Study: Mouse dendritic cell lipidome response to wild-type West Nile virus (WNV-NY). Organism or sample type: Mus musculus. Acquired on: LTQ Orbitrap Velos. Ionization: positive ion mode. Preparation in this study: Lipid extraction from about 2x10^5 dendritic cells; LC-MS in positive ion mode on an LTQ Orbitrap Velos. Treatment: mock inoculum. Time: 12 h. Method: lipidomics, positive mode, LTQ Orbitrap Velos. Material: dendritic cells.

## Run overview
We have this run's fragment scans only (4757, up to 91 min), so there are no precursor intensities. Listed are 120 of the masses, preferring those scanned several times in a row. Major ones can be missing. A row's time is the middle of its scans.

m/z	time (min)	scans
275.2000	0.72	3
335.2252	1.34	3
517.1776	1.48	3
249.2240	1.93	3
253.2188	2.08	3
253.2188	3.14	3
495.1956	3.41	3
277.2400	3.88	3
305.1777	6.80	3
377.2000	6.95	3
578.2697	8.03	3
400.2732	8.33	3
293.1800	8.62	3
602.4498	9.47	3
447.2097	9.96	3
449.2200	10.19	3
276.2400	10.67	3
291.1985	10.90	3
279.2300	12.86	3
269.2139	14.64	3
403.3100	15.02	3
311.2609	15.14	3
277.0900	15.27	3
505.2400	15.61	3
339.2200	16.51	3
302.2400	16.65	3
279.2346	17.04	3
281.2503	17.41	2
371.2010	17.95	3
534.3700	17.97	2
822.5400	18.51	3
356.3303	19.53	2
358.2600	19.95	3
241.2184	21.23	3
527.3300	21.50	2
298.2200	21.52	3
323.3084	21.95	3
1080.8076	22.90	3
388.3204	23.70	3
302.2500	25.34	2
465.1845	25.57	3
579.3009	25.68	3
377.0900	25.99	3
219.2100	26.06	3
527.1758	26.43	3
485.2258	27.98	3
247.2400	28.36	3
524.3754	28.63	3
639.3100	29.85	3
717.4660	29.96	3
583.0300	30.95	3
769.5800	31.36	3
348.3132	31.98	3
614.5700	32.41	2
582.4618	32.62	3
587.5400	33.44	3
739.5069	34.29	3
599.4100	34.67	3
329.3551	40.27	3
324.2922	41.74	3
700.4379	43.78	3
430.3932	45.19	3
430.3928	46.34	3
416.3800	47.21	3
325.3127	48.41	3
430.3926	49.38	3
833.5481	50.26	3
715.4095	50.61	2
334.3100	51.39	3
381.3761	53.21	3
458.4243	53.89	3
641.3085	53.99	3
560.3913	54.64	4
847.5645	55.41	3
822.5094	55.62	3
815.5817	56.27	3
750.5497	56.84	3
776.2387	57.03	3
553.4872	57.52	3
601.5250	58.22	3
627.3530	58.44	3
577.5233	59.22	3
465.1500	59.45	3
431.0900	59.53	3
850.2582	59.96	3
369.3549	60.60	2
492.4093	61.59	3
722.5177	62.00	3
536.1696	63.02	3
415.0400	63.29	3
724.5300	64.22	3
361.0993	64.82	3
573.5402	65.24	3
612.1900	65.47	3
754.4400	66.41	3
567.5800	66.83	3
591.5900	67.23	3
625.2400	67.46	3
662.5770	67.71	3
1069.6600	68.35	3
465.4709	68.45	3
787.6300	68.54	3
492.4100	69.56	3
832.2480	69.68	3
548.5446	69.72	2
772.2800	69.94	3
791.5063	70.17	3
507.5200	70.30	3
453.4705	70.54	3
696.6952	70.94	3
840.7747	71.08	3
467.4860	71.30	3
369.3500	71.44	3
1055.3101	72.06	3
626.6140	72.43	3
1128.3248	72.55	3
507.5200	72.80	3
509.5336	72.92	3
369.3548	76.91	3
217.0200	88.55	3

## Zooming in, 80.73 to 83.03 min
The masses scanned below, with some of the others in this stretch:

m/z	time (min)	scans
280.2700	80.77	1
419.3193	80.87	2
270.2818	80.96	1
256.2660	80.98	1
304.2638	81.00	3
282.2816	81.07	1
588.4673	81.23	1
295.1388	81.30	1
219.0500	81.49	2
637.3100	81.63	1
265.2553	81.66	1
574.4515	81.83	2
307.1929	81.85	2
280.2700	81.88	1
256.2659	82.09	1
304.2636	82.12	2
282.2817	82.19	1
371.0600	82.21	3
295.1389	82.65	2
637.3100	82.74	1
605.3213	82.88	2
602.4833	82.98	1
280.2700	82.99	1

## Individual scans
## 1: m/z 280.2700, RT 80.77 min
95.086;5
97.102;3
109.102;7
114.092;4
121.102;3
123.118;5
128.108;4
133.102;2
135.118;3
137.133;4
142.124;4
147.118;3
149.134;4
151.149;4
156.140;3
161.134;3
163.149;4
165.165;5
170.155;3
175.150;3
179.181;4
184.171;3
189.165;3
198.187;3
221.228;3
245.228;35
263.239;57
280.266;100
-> Unassigned.

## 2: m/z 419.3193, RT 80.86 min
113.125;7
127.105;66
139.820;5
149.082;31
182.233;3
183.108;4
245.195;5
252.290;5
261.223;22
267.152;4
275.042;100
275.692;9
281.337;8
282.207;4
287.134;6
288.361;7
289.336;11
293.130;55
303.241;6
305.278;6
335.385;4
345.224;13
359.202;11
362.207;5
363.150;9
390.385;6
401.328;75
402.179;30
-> Tentative composition C26H43O4+. Some main peaks are unassigned, so the spectrum may be mixed.

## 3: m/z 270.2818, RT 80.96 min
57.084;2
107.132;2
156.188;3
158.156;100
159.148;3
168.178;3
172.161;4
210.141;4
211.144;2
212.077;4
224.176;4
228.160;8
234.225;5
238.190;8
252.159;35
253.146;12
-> Tentative composition C17H36NO+. Confidence 0.83.
Fragment ions:
158.156 = C9H20NO+

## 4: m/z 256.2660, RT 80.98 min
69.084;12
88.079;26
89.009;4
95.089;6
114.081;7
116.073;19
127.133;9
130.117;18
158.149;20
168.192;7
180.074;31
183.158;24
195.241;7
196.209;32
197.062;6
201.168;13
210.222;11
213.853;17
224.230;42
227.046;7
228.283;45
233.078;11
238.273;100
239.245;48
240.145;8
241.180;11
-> Tentative composition C16H34NO+. A better scan would help confirm this.

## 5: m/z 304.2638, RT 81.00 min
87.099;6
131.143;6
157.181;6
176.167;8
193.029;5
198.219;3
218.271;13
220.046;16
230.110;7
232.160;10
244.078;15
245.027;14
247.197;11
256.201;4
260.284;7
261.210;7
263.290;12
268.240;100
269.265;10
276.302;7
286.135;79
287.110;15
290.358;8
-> The ion is C18H35NNaO+. Another ion of the same compound would help confirm this.

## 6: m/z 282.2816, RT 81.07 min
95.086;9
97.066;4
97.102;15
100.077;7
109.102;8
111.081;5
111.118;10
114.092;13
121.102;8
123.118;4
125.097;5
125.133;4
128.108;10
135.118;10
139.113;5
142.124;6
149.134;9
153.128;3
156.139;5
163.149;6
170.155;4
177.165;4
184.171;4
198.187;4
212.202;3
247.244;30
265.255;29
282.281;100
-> Tentatively the lipid FA 18:1 amide (C18H35NO, [M+H]+). Confidence 0.53.
Fragment ions:
95.086 = C7H11+
97.066 = C6H9O+
97.102 = C7H13+
100.077 = C5H10NO+
109.102 = C8H13+
111.081 = C7H11O+
111.118 = C8H15+
114.092 = C6H12NO+
121.102 = C9H13+
123.118 = C9H15+
125.097 = C8H13O+
125.133 = C9H17+
128.108 = C7H14NO+
135.118 = C10H15+
139.113 = C9H15O+
142.124 = C8H16NO+
149.134 = C11H17+
153.128 = C10H17O+
156.139 = C9H18NO+
170.155 = C10H20NO+
184.171 = C11H22NO+ (loss of C7H14)
198.187 = C12H24NO+ (loss of C6H12)
212.202 = C13H26NO+ (loss of C5H10)
247.244 = C18H31+ (loss of H2O + NH3)
265.255 = C18H33O+ (loss of NH3)
282.281 = precursor

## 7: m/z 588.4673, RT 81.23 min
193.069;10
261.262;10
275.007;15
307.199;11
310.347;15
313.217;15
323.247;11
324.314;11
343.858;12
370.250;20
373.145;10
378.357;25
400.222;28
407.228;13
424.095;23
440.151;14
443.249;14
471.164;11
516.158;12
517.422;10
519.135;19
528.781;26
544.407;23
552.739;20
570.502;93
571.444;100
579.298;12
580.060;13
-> Tentative composition C36H62NO5+.

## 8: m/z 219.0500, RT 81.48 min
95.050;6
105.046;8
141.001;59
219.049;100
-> [M+H]+ of C12H10O2S; probably Diphenylsulfone, O=S(=O)(c1ccccc1)c1ccccc1 or a near isomer. Confidence 0.87. Class: Benzene and substituted derivatives.
Fragment ions:
95.050 = C6H7O+
141.001 = C6H5O2S+ (loss of C6H6)
219.049 = precursor
Possible structures for C12H10O2S [M+H]+ (probability):
Diphenylsulfone, O=S(=O)(c1ccccc1)c1ccccc1 46%
other 54%

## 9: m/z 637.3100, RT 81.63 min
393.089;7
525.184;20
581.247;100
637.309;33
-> Neutral losses: C4H8 to 581.247. Ranked ion formulas (unconfirmed): C33H49O10S+ 0.17.

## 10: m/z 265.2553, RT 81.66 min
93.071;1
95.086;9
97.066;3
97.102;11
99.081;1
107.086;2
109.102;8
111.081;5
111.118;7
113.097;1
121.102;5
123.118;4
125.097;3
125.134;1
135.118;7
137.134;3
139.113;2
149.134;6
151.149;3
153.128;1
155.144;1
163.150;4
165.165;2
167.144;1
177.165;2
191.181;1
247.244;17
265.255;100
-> The ion is C18H33O+. Confidence 1.00. Class: Fatty Acyls.
Fragment ions:
93.071 = C7H9+
95.086 = C7H11+
97.066 = C6H9O+
97.102 = C7H13+
99.081 = C6H11O+
107.086 = C8H11+
109.102 = C8H13+
111.081 = C7H11O+
111.118 = C8H15+
113.097 = C7H13O+
121.102 = C9H13+
123.118 = C9H15+
125.097 = C8H13O+
125.134 = C9H17+
135.118 = C10H15+
137.134 = C10H17+
139.113 = C9H15O+
149.134 = C11H17+
151.149 = C11H19+
153.128 = C10H17O+
155.144 = C10H19O+
163.150 = C12H19+
165.165 = C12H21+
167.144 = C11H19O+ (loss of C7H14)
177.165 = C13H21+ (loss of C5H12O)
191.181 = C14H23+ (loss of C4H10O)
247.244 = C18H31+ (loss of H2O)
265.255 = precursor

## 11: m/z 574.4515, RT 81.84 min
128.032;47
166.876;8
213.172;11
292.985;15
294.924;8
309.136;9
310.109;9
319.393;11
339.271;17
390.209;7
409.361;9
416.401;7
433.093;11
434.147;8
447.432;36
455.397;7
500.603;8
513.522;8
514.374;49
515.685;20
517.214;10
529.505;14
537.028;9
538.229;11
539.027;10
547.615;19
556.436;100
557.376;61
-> Tentative composition C35H60NO5+.

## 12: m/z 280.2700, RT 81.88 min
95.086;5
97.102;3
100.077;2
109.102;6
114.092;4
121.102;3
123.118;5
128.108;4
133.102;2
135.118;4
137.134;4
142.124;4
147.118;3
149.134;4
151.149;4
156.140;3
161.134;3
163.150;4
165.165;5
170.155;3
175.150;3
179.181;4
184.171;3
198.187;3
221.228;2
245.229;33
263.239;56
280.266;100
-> No annotation.

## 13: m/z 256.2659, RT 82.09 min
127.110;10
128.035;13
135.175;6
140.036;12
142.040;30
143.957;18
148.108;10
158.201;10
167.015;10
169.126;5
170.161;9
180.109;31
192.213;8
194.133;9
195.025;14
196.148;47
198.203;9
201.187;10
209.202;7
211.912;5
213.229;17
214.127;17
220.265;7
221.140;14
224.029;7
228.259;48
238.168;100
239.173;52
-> Tentative composition C16H34NO+. Some main peaks are unassigned, so the spectrum may be mixed.

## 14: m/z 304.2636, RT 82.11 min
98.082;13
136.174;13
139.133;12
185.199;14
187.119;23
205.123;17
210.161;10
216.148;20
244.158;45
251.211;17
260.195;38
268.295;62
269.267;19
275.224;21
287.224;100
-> The ion is C18H35NNaO+. Another ion of the same compound would help confirm this. Some main peaks are unassigned, so the spectrum may be mixed.

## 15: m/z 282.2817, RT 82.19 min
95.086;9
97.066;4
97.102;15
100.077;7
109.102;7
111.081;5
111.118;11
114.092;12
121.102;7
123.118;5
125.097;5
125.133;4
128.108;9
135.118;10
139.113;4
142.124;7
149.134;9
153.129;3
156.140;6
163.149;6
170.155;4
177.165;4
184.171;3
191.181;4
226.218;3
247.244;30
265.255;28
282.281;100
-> Tentatively the lipid FA 18:1 amide (C18H35NO, [M+H]+). Confidence 0.53.
Fragment ions:
95.086 = C7H11+
97.066 = C6H9O+
97.102 = C7H13+
100.077 = C5H10NO+
109.102 = C8H13+
111.081 = C7H11O+
111.118 = C8H15+
114.092 = C6H12NO+
121.102 = C9H13+
123.118 = C9H15+
125.097 = C8H13O+
125.133 = C9H17+
128.108 = C7H14NO+
135.118 = C10H15+
139.113 = C9H15O+
142.124 = C8H16NO+
149.134 = C11H17+
153.129 = C10H17O+
156.140 = C9H18NO+
170.155 = C10H20NO+
184.171 = C11H22NO+ (loss of C7H14)
226.218 = C14H28NO+ (loss of C4H8)
247.244 = C18H31+ (loss of H2O + NH3)
265.255 = C18H33O+ (loss of NH3)
282.281 = precursor

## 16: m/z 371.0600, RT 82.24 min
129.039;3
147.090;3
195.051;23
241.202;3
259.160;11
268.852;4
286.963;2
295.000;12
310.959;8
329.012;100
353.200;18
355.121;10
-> Neutral losses: C3H6 to 329.012. Ranked ion formulas (unconfirmed): C10H15N2O13+ 0.08.

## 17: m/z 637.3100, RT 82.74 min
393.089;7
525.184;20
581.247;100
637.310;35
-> Neutral losses: C4H8 to 581.247. Ranked ion formulas (unconfirmed): C33H49O10S+ 0.16.

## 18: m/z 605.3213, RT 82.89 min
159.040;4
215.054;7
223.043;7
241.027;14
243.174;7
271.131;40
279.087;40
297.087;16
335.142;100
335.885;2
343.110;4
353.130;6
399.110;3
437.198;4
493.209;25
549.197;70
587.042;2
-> Tentative composition C34H45N4O4S+. Confidence 0.58.
Fragment ions:
159.040 = C5H7N2O4+
215.054 = C13H11OS+
279.087 = C18H15OS+
335.142 = C20H19N2O3+
343.110 = C21H15N2O3+
493.209 = C27H31N3O4S+•

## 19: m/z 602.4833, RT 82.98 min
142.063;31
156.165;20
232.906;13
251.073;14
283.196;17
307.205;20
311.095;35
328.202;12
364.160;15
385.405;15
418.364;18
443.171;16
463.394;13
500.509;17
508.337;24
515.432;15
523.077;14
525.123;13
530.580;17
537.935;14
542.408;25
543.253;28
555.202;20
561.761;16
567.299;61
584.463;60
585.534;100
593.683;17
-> Tentative composition C37H64NO5+.

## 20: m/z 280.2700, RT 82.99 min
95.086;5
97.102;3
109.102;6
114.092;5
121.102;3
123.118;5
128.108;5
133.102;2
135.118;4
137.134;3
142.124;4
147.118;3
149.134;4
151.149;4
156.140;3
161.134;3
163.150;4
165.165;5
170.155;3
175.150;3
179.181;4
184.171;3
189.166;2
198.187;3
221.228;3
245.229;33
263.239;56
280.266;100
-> Not annotated.

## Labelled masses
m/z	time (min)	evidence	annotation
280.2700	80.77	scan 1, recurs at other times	no label (perhaps background, or a peak's tail)
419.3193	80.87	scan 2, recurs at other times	tentatively C26H43O4+ (the spectrum may be mixed) (perhaps background, or a peak's tail)
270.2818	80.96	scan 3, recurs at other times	tentatively C17H36NO+ (perhaps background, or a peak's tail)
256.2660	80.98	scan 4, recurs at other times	tentatively C16H34NO+ (perhaps background, or a peak's tail)
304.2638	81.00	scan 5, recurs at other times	probably C18H35NNaO+ (perhaps background, or a peak's tail)
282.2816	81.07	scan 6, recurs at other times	tentatively FA 18:1 amide, C18H35NO [M+H]+, usually a lab contaminant (perhaps background, or a peak's tail)
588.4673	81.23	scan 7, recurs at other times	tentatively C36H62NO5+ (perhaps background, or a peak's tail)
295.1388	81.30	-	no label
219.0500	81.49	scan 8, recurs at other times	likely Diphenylsulfone or an isomer, C12H10O2S [M+H]+, usually a lab contaminant (perhaps background, or a peak's tail)
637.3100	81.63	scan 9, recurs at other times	no label (perhaps background, or a peak's tail)
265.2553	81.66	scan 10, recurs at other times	C18H33O+ (perhaps background, or a peak's tail)
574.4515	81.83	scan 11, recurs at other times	tentatively C35H60NO5+ (perhaps background, or a peak's tail)
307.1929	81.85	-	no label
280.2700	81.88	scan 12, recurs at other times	no label (perhaps background, or a peak's tail)
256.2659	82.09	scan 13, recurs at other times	tentatively C16H34NO+ (the spectrum may be mixed) (perhaps background, or a peak's tail)
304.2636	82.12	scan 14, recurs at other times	probably C18H35NNaO+ (the spectrum may be mixed) (perhaps background, or a peak's tail)
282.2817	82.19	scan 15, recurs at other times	tentatively FA 18:1 amide, C18H35NO [M+H]+, usually a lab contaminant (perhaps background, or a peak's tail)
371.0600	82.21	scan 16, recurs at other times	no label (perhaps background, or a peak's tail)
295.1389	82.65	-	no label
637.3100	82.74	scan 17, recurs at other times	no label (perhaps background, or a peak's tail)
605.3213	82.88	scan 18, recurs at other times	tentatively C34H45N4O4S+ (perhaps background, or a peak's tail)
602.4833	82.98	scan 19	tentatively C37H64NO5+
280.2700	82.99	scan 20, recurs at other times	no label (perhaps background, or a peak's tail)